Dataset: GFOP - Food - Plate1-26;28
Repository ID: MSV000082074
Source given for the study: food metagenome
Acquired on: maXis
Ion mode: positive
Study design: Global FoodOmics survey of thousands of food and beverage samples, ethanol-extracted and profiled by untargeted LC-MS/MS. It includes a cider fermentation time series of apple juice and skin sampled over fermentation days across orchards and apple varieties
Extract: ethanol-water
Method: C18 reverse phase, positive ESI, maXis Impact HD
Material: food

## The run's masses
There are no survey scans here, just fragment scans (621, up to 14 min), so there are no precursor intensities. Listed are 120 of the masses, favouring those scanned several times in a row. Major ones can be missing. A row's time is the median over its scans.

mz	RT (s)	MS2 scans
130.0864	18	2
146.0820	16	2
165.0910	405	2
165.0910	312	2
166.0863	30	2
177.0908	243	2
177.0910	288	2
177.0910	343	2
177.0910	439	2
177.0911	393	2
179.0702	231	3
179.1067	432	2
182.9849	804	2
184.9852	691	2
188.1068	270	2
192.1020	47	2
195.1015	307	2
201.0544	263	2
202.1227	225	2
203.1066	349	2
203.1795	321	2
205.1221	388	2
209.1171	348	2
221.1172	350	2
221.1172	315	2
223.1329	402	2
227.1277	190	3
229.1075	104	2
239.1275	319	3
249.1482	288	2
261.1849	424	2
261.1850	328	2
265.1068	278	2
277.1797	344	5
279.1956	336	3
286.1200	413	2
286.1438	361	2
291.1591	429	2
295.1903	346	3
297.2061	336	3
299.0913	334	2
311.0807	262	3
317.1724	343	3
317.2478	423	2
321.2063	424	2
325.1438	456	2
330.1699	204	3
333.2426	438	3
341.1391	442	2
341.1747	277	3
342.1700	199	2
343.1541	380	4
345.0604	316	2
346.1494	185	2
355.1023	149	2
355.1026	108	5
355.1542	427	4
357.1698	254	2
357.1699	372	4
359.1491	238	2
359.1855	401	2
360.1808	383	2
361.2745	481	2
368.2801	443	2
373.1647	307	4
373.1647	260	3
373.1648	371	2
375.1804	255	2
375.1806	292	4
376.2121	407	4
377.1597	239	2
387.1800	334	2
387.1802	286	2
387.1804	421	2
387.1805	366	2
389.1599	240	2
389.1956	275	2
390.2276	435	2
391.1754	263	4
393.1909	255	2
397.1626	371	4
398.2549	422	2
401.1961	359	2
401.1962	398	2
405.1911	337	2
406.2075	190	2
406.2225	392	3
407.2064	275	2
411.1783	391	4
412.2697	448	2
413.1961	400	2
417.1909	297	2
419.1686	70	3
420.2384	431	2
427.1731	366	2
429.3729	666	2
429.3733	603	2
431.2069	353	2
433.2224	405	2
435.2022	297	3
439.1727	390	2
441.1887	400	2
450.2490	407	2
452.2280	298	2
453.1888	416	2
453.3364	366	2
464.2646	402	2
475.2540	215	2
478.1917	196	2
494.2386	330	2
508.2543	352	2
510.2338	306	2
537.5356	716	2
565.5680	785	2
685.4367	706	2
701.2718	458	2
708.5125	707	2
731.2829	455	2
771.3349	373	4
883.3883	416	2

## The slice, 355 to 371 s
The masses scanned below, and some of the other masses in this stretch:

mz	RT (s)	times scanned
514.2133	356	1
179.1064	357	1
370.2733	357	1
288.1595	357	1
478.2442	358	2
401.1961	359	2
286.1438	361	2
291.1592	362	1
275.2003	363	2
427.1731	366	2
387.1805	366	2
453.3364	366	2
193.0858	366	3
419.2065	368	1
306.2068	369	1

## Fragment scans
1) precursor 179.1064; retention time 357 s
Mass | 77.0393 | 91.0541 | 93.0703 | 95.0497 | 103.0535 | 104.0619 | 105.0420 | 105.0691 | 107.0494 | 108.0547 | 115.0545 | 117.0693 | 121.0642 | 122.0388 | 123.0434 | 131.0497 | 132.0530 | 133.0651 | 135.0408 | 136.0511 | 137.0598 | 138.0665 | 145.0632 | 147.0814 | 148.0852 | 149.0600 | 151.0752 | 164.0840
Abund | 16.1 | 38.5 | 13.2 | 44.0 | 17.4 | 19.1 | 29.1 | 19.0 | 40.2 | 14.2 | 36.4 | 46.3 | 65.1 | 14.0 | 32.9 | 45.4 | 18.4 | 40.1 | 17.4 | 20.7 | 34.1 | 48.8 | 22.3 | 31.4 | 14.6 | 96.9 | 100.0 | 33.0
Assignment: Likely formula C11H14O2 ([M+H]+, ion C11H15O2+). (p = 0.71).
Structure candidates for C11H14O2 [M+H]+, most likely first: Methyl isoeugenol, CC=Cc1ccc(OC)c(OC)c1 (27%); not listed (73%)
Annotated peaks: 77.0393 C6H5+; 91.0541 C7H7+ loss of C4H8O2; 93.0703 C7H9+ loss of C4H6O2; 95.0497 C6H7O+ loss of C5H8O; 103.0535 C8H7+ loss of C3H8O2; 104.0619 C8H8+•; 105.0691 C8H9+ loss of C3H6O2; 107.0494 C7H7O+ loss of C4H8O; 115.0545 C9H7+; 117.0693 C9H9+ loss of C2H6O2; 121.0642 C8H9O+ loss of C3H6O; 123.0434 C7H7O2+ loss of C4H8; 131.0497 C9H7O+; 133.0651 C9H9O+ loss of C2H6O; 136.0511 C8H8O2+•; 138.0665 C8H10O2+•; 149.0600 C9H9O2+ loss of C2H6; 151.0752 C9H11O2+ loss of C2H4; 164.0840 C10H12O2+•

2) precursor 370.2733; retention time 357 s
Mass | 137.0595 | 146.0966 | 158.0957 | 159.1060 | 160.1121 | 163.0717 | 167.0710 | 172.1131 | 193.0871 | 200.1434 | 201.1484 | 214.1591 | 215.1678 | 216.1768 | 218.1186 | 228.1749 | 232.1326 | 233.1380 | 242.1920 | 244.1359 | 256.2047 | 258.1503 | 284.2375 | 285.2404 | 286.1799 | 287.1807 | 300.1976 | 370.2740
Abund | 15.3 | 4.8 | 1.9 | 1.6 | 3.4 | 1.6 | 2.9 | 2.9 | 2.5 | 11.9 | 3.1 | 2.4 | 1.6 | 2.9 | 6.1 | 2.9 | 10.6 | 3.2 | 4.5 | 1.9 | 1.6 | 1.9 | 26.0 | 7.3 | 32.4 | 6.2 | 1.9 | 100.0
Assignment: Composition C24H36NO2+; not identified further. (p = 0.99).
Annotated peaks: 146.0966 C10H12N+; 158.0957 C11H12N+; 160.1121 C11H14N+; 200.1434 C14H18N+; 214.1591 C15H20N+; 228.1749 C16H22N+; 232.1326 C14H18NO2+; 284.2375 C20H30N+ loss of C4H6O2; 286.1799 C18H24NO2+ loss of C6H12; 370.2740 precursor

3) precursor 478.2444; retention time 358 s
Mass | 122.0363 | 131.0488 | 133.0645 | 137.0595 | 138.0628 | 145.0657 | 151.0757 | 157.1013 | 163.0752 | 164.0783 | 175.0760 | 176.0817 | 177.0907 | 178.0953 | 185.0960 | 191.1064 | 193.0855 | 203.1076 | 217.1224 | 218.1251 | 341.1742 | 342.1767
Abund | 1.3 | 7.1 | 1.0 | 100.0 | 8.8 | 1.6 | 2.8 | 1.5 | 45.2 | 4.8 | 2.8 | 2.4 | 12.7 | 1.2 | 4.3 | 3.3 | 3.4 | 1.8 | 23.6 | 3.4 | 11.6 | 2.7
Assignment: [M+NH4]+ of C25H32O8; best candidate, uncertain: Diacetoxy-1,7-bis-(4-hydroxy-3-methoxy-phenyl)heptane, COc1cc(CCC(CC(CCc2ccc(O)c(OC)c2)OC(C)=O)OC(C)=O)ccc1O. (p = 0.60).
Structure candidates for C25H32O8 [M+NH4]+, most likely first: Diacetoxy-1,7-bis-(4-hydroxy-3-methoxy-phenyl)heptane, COc1cc(CCC(CC(CCc2ccc(O)c(OC)c2)OC(C)=O)OC(C)=O)ccc1O (60%); not listed (40%)
Annotated peaks: 131.0488 C9H7O+; 163.0752 C10H11O2+; 177.0907 C11H13O2+; 185.0960 C13H13O+; 217.1224 C14H17O2+; 341.1742 C21H25O4+

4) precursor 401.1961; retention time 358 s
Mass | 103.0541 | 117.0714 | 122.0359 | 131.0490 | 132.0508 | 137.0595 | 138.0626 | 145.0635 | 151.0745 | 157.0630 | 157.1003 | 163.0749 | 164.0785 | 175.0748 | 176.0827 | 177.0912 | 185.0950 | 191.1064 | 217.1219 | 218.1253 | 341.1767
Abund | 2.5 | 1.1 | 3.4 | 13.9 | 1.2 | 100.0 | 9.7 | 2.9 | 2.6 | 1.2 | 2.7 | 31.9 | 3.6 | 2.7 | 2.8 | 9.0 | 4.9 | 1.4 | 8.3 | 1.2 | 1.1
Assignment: Composition C23H29O6+; not identified further. (p = 1.00). Class: Diarylheptanoids.
Structure candidates for C23H30O7 [M+H-H2O]+, most likely first: COc1cc(CCC(O)CC(CCc2ccc(O)c(OC)c2)OC(C)=O)ccc1O (15%); not listed (85%)
Annotated peaks: 131.0490 C9H7O+; 163.0749 C10H11O2+; 177.0912 C11H13O2+; 185.0950 C13H13O+; 217.1219 C14H17O2+

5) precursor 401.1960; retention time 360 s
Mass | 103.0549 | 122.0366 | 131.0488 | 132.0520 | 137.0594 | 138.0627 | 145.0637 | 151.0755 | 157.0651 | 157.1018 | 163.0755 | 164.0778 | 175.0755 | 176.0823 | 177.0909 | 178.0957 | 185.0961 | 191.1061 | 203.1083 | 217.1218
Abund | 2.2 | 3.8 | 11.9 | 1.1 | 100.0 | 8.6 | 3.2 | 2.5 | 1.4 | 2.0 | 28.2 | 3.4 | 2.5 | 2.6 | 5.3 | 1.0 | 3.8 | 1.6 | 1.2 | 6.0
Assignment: Composition C23H29O6+; not identified further. (p = 1.00). Class: Diarylheptanoids.
Structure candidates for C23H30O7 [M+H-H2O]+, most likely first: COc1cc(CCC(O)CC(CCc2ccc(O)c(OC)c2)OC(C)=O)ccc1O (15%); not listed (85%)
Annotated peaks: 131.0488 C9H7O+; 163.0755 C10H11O2+; 177.0909 C11H13O2+; 217.1218 C14H17O2+

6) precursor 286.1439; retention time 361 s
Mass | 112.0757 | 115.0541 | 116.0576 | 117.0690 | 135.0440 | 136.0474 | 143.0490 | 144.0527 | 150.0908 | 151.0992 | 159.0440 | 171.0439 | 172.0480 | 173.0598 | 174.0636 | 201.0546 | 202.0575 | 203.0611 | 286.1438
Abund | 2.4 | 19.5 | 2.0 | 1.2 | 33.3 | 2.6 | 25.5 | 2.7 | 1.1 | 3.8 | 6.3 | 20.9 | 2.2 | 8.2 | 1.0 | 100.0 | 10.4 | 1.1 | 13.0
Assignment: Putatively Piperine (C17H19NO3, [M+H]+): C(C=Cc1ccc2c(c1)OCO2)=CC(=O)N1CCCCC1. Belongs to Alkaloids and derivatives.
Annotated peaks: 112.0757 C6H10NO+ (piece *C(=O)N1CCCCC1); 115.0541 C9H7+; 117.0690 C9H9+; 135.0440 C8H7O2+; 143.0490 C10H7O+; 150.0908 C9H12NO+; 159.0440 C10H7O2+; 171.0439 C11H7O2+; 173.0598 C11H9O2+ (piece *C=CC=Cc1ccc2c(c1)OCO2); 201.0546 C12H9O3+ (piece *C(=O)C=CC=Cc1ccc2c(c1)OCO2); 286.1438 precursor

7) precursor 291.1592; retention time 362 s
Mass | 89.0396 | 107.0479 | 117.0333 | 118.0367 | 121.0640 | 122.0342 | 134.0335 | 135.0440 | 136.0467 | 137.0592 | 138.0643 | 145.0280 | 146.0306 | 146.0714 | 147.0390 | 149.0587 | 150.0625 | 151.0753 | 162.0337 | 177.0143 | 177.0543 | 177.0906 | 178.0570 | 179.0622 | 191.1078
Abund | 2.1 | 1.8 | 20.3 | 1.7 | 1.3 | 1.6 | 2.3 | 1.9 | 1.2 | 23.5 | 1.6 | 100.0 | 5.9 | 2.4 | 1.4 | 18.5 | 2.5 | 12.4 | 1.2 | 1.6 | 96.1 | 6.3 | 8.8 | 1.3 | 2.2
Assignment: Likely formula C17H22O4 ([M+H]+, ion C17H23O4+). (p = 0.97).
Structure candidates for C17H22O4 [M+H]+, most likely first: [6]-Dehydrogingerdione, CCCCCC(=O)CC(=O)C=Cc1ccc(O)c(OC)c1 (33%); not listed (67%)
Annotated peaks: 117.0333 C8H5O+; 145.0280 C9H5O2+; 149.0587 C9H9O2+; 151.0753 C9H11O2+; 177.0543 C10H9O3+; 177.0906 C11H13O2+

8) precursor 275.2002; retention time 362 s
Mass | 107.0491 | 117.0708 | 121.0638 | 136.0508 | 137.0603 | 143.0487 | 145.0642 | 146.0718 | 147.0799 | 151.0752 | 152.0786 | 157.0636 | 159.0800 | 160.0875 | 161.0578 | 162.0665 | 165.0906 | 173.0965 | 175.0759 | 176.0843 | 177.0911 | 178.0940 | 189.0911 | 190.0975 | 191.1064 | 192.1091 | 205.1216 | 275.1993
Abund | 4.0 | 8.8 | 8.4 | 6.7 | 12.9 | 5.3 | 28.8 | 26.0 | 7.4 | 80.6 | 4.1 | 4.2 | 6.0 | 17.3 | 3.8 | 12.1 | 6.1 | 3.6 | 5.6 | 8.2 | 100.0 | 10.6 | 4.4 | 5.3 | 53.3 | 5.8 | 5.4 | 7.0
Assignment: Composition C18H27O2+; not identified further. (p = 0.99).
Structure candidates for C18H28O3 [M+H-H2O]+, most likely first: CCCCCCCC(O)C=Cc1ccc(OC)c(OC)c1 (in silico) (10%); not listed (90%)
Annotated peaks: 121.0638 C8H9O+; 143.0487 C10H7O+; 145.0642 C10H9O+; 146.0718 C10H10O+•; 147.0799 C10H11O+; 151.0752 C9H11O2+; 159.0800 C11H11O+; 160.0875 C11H12O+•; 162.0665 C10H10O2+•; 165.0906 C10H13O2+; 175.0759 C11H11O2+; 177.0911 C11H13O2+ loss of C7H14; 189.0911 C12H13O2+ loss of C6H14; 191.1064 C12H15O2+ loss of C6H12; 205.1216 C13H17O2+ loss of C5H10; 275.1993 precursor

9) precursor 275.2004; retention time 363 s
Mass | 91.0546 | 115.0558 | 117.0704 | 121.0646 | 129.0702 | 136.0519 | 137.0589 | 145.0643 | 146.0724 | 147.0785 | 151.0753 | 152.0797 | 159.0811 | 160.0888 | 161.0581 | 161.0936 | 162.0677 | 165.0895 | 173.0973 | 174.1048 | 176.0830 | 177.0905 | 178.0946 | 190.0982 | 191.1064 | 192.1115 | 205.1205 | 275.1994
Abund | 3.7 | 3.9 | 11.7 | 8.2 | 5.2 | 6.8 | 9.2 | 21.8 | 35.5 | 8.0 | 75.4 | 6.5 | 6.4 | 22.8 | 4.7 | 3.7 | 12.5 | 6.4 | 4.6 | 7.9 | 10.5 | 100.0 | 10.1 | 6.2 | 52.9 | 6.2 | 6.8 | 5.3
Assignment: Composition C18H27O2+; not identified further. (p = 0.99).
Structure candidates for C18H28O3 [M+H-H2O]+, most likely first: CCCCCCCC(O)C=Cc1ccc(OC)c(OC)c1 (in silico) (10%); not listed (90%)
Annotated peaks: 117.0704 C9H9+; 121.0646 C8H9O+; 129.0702 C10H9+; 145.0643 C10H9O+; 146.0724 C10H10O+•; 151.0753 C9H11O2+; 159.0811 C11H11O+; 160.0888 C11H12O+•; 162.0677 C10H10O2+•; 176.0830 C11H12O2+•; 177.0905 C11H13O2+ loss of C7H14; 191.1064 C12H15O2+ loss of C6H12; 275.1994 precursor

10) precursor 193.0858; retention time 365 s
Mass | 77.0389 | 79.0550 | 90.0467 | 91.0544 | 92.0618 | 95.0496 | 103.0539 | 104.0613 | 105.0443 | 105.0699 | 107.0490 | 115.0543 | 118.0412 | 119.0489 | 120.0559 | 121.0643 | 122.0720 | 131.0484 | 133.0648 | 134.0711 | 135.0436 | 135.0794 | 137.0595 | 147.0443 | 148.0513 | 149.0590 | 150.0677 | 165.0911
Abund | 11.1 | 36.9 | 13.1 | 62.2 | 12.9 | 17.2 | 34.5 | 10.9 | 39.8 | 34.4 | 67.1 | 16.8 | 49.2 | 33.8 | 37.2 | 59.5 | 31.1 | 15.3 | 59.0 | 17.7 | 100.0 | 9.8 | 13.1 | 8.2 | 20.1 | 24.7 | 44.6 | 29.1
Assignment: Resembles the [M+H-H2O]+ spectrum of 3,4-Dimethoxycinnamic acid (COc1ccc(C=CC(=O)O)cc1OC, m/z 191.0703); the precursor differs by +H2. Ion formula C11H13O3+. The scaffold is a hypothesis.
Annotated peaks: 79.0550 C6H7+; 90.0467 C7H6+•; 91.0544 C7H7+; 92.0618 C7H8+•; 95.0496 C6H7O+ loss of C5H6O2; 103.0539 C8H7+ loss of C3H6O3; 104.0613 C8H8+•; 105.0699 C8H9+ loss of C3H4O3; 107.0490 C7H7O+ loss of C4H6O2; 115.0543 C9H7+ loss of C2H6O3; 118.0412 C8H6O+•; 119.0489 C8H7O+ loss of C3H6O2; 121.0643 C8H9O+ loss of C3H4O2; 122.0720 C8H10O+•; 131.0484 C9H7O+ loss of C2H6O2; 133.0648 C9H9O+ loss of C2H4O2; 135.0436 C8H7O2+ loss of C3H6O; 135.0794 C9H11O+ loss of C2H2O2; 147.0443 C9H7O2+ loss of C2H6O; 148.0513 C9H8O2+•; 149.0590 C9H9O2+ loss of C2H4O; 150.0677 C9H10O2+•; 165.0911 C10H13O2+ loss of CO

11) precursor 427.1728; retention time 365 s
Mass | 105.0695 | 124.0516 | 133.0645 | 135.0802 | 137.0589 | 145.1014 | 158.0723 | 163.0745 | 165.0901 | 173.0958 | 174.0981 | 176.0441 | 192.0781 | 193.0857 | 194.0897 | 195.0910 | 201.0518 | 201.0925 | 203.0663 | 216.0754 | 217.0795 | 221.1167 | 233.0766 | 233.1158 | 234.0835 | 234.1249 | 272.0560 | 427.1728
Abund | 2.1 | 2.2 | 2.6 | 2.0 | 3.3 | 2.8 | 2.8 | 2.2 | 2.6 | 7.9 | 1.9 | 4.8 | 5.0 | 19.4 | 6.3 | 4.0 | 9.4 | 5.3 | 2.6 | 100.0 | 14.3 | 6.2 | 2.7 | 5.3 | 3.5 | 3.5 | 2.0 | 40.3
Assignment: Likely formula C22H28O7 ([M+Na]+, ion C22H28NaO7+). (p = 0.98).
Annotated peaks: 173.0958 C12H13O+; 193.0857 C11H13O3+; 201.0518 C10H10NaO3+; 216.0754 C11H13NaO3+•; 221.1167 C13H17O3+; 427.1728 precursor

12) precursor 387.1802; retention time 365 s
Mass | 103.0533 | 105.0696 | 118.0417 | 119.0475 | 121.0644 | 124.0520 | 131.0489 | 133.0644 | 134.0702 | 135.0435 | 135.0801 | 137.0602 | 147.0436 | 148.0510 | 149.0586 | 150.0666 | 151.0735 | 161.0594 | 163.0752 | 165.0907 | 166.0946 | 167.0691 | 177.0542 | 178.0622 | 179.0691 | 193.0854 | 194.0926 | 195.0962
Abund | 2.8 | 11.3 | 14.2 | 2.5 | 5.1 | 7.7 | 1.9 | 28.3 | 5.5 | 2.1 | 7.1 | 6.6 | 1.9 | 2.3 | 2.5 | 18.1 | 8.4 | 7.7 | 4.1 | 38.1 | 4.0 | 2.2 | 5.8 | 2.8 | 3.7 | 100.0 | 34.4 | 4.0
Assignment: Comes out with scan 11, and the two masses fit one molecule, C22H28O7, as [M+Na]+ there and [M+H-H2O]+ here. So this ion is probably C22H27O6+.
Annotated peaks: 105.0696 C8H9+; 118.0417 C8H6O+•; 121.0644 C8H9O+; 133.0644 C9H9O+; 135.0801 C9H11O+; 150.0666 C9H10O2+•; 161.0594 C10H9O2+; 163.0752 C10H11O2+; 165.0907 C10H13O2+; 177.0542 C10H9O3+; 193.0854 C11H13O3+; 194.0926 C11H14O3+•

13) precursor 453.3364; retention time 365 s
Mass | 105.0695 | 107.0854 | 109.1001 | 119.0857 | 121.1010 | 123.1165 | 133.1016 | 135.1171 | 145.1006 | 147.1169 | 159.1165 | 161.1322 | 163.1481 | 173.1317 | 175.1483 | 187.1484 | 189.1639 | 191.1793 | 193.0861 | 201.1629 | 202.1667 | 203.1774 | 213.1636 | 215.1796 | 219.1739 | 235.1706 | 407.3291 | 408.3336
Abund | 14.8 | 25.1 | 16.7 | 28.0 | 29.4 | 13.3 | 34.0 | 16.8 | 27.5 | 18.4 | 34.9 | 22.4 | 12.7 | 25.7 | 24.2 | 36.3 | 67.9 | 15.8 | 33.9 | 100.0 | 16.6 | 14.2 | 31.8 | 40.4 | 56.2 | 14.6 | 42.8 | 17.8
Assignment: Composition C30H45O3+; not identified further. (p = 1.00). Class: Prenol lipids.
Annotated peaks: 105.0695 C8H9+; 107.0854 C8H11+; 109.1001 C8H13+; 119.0857 C9H11+; 121.1010 C9H13+; 123.1165 C9H15+; 133.1016 C10H13+; 135.1171 C10H15+; 145.1006 C11H13+; 147.1169 C11H15+; 159.1165 C12H15+; 161.1322 C12H17+; 163.1481 C12H19+; 173.1317 C13H17+; 175.1483 C13H19+; 187.1484 C14H19+; 189.1639 C14H21+; 191.1793 C14H23+; 193.0861 C11H13O3+; 201.1629 C15H21+; 213.1636 C16H21+; 215.1796 C16H23+; 219.1739 C15H23O+; 407.3291 C29H43O+ loss of CH2O2

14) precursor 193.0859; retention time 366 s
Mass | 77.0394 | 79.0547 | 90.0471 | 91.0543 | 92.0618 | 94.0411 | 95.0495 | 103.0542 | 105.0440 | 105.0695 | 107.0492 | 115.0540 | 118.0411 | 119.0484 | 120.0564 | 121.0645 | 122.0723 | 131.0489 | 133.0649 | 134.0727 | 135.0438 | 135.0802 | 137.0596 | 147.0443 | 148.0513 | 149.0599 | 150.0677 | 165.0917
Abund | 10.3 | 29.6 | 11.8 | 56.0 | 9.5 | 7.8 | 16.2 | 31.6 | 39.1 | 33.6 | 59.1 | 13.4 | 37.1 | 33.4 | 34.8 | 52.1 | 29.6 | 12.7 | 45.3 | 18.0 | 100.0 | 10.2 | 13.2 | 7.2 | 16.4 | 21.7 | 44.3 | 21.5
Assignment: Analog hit: Citropten | COc1cc(OC)c2ccc(=O)oc2c1 | [M+H]+ | delta -13.9793 | +H2 -O. Ion C11H13O3+, neutral C11H12O3. Treat the relationship as a lead only.
Annotated peaks: 77.0394 C6H5+; 79.0547 C6H7+; 90.0471 C7H6+•; 91.0543 C7H7+; 95.0495 C6H7O+ loss of C5H6O2; 103.0542 C8H7+ loss of C3H6O3; 105.0695 C8H9+ loss of C3H4O3; 107.0492 C7H7O+ loss of C4H6O2; 118.0411 C8H6O+•; 119.0484 C8H7O+ loss of C3H6O2; 120.0564 C8H8O+•; 121.0645 C8H9O+ loss of C3H4O2; 122.0723 C8H10O+•; 131.0489 C9H7O+ loss of C2H6O2; 133.0649 C9H9O+ loss of C2H4O2; 134.0727 C9H10O+•; 135.0438 C8H7O2+ loss of C3H6O; 147.0443 C9H7O2+ loss of C2H6O; 148.0513 C9H8O2+•; 149.0599 C9H9O2+ loss of C2H4O; 150.0677 C9H10O2+•

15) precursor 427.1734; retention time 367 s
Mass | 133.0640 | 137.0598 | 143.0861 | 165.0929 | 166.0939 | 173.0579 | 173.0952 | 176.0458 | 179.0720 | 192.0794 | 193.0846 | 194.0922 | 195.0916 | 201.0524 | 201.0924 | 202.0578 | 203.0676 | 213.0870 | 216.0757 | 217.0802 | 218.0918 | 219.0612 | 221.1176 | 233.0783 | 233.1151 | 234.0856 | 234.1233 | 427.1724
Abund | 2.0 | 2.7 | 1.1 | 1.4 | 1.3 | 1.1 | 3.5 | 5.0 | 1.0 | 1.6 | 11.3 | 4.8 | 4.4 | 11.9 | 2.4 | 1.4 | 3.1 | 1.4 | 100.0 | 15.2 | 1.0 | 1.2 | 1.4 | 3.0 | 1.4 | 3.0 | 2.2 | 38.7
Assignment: Likely formula C22H28O7 ([M+Na]+, ion C22H28NaO7+). (p = 0.97).
Annotated peaks: 201.0524 C10H10NaO3+; 216.0757 C11H13NaO3+•; 427.1724 precursor

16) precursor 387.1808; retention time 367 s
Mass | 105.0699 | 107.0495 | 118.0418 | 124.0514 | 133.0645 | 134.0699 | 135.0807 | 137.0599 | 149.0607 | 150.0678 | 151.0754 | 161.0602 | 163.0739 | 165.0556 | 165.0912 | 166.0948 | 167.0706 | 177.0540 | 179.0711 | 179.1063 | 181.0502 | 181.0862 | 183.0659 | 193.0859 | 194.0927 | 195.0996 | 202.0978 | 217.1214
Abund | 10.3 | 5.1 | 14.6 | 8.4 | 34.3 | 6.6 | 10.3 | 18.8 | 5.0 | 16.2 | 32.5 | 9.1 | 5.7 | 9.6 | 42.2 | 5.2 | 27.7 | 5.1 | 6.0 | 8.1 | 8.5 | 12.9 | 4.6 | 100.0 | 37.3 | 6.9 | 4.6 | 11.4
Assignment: Appears at about the same time as scan 11, and together they fit one molecule, C22H28O7, as [M+Na]+ there and [M+H-H2O]+ here. The ion is then C22H27O6+.
Annotated peaks: 105.0699 C8H9+; 107.0495 C7H7O+; 118.0418 C8H6O+•; 133.0645 C9H9O+; 135.0807 C9H11O+; 150.0678 C9H10O2+•; 151.0754 C9H11O2+; 161.0602 C10H9O2+; 165.0912 C10H13O2+; 167.0706 C9H11O3+; 177.0540 C10H9O3+; 179.1063 C11H15O2+; 181.0502 C9H9O4+; 181.0862 C10H13O3+; 183.0659 C9H11O4+; 193.0859 C11H13O3+; 194.0927 C11H14O3+•; 217.1214 C14H17O2+

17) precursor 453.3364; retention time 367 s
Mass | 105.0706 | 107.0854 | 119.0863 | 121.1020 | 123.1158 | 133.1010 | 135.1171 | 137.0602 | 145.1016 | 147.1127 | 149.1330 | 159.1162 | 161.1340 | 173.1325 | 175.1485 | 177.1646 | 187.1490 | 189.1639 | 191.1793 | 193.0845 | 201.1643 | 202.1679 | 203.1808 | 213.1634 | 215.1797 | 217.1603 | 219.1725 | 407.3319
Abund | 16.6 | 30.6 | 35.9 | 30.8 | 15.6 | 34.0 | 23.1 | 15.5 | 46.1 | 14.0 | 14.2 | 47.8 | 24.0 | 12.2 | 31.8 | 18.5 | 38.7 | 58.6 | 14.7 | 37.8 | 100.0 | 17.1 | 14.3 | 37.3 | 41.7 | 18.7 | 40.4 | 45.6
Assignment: Composition C30H45O3+; not identified further. (p = 1.00). Class: Prenol lipids.
Annotated peaks: 105.0706 C8H9+; 107.0854 C8H11+; 119.0863 C9H11+; 121.1020 C9H13+; 123.1158 C9H15+; 133.1010 C10H13+; 135.1171 C10H15+; 145.1016 C11H13+; 149.1330 C11H17+; 159.1162 C12H15+; 173.1325 C13H17+; 175.1485 C13H19+; 177.1646 C13H21+; 189.1639 C14H21+; 191.1793 C14H23+; 201.1643 C15H21+; 213.1634 C16H21+; 215.1797 C16H23+; 407.3319 C29H43O+ loss of CH2O2

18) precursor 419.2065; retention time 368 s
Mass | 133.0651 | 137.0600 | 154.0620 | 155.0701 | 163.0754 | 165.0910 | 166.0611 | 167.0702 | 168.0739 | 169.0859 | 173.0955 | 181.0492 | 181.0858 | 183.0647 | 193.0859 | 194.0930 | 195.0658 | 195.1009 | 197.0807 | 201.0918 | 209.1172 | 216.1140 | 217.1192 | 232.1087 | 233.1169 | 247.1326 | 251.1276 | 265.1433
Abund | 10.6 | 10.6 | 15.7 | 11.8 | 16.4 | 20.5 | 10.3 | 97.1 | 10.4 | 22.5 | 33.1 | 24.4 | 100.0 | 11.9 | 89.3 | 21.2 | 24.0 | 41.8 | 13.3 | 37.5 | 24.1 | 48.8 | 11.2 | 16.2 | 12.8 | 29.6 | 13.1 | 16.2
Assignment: Likely formula C23H30O7 ([M+H]+, ion C23H31O7+). (p = 0.97). Class: Furanoid lignans.
Structure candidates for C23H30O7 [M+H]+, most likely first: COc1cc(C2OC(c3cc(OC)c(OC)c(OC)c3)C(C)C2C)cc(OC)c1O (43%); COc1cc(C2OC(c3cc(OC)c(OC)c(OC)c3)C(C)C2C)cc(O)c1OC (13%); not listed (44%)
Annotated peaks: 133.0651 C9H9O+; 154.0620 C8H10O3+•; 155.0701 C8H11O3+; 163.0754 C10H11O2+; 165.0910 C10H13O2+; 167.0702 C9H11O3+; 169.0859 C9H13O3+; 173.0955 C12H13O+; 181.0492 C9H9O4+; 181.0858 C10H13O3+; 183.0647 C9H11O4+; 193.0859 C11H13O3+; 194.0930 C11H14O3+•; 195.0658 C10H11O4+; 195.1009 C11H15O3+; 197.0807 C10H13O4+; 201.0918 C13H13O2+; 209.1172 C12H17O3+; 216.1140 C14H16O2+•; 232.1087 C14H16O3+•; 233.1169 C14H17O3+; 247.1326 C15H19O3+; 251.1276 C14H19O4+; 265.1433 C15H21O4+

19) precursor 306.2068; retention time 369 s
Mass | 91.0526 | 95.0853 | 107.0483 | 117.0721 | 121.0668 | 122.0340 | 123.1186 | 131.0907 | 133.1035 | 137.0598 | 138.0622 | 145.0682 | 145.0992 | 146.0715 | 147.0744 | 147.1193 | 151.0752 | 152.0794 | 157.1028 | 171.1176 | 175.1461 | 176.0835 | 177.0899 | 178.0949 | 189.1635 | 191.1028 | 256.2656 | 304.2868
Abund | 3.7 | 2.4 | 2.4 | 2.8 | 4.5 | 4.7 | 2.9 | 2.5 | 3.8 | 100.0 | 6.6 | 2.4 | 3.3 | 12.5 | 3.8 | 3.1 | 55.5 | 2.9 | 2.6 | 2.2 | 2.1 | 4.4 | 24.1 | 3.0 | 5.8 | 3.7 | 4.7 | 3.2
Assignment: Composition C18H28NO3+; not identified further. (p = 1.00). Class: Phenols.
Annotated peaks: 151.0752 C9H11O2+; 177.0899 C11H13O2+; 189.1635 C14H21+

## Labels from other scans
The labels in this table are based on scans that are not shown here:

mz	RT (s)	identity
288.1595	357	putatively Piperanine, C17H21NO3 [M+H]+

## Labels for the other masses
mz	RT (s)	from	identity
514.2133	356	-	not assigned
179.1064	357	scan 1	probably C11H14O2 [M+H]+
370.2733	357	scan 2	C24H36NO2+
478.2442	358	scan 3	tentatively Diacetoxy-1,7-bis-(4-hydroxy-3-methoxy-phenyl)heptane, C25H32O8 [M+NH4]+
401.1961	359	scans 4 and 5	C23H29O6+
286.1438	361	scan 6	putatively Piperine, C17H19NO3 [M+H]+
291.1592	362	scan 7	probably C17H22O4 [M+H]+
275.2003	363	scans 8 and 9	C18H27O2+
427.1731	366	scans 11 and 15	probably C22H28O7 [M+Na]+
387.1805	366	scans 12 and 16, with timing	probably [M+H-H2O]+ of the molecule that gives 427.1731 (C22H28O7)
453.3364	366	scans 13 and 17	C30H45O3+
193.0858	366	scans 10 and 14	probably C11H12O3 [M+H]+
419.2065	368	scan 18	probably C23H30O7 [M+H]+
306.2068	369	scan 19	C18H28NO3+

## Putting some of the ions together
- At 366 s, 2 masses probably come from one molecule, C22H28O7: 427.1731 [M+Na]+ and 387.1805 [M+H-H2O]+.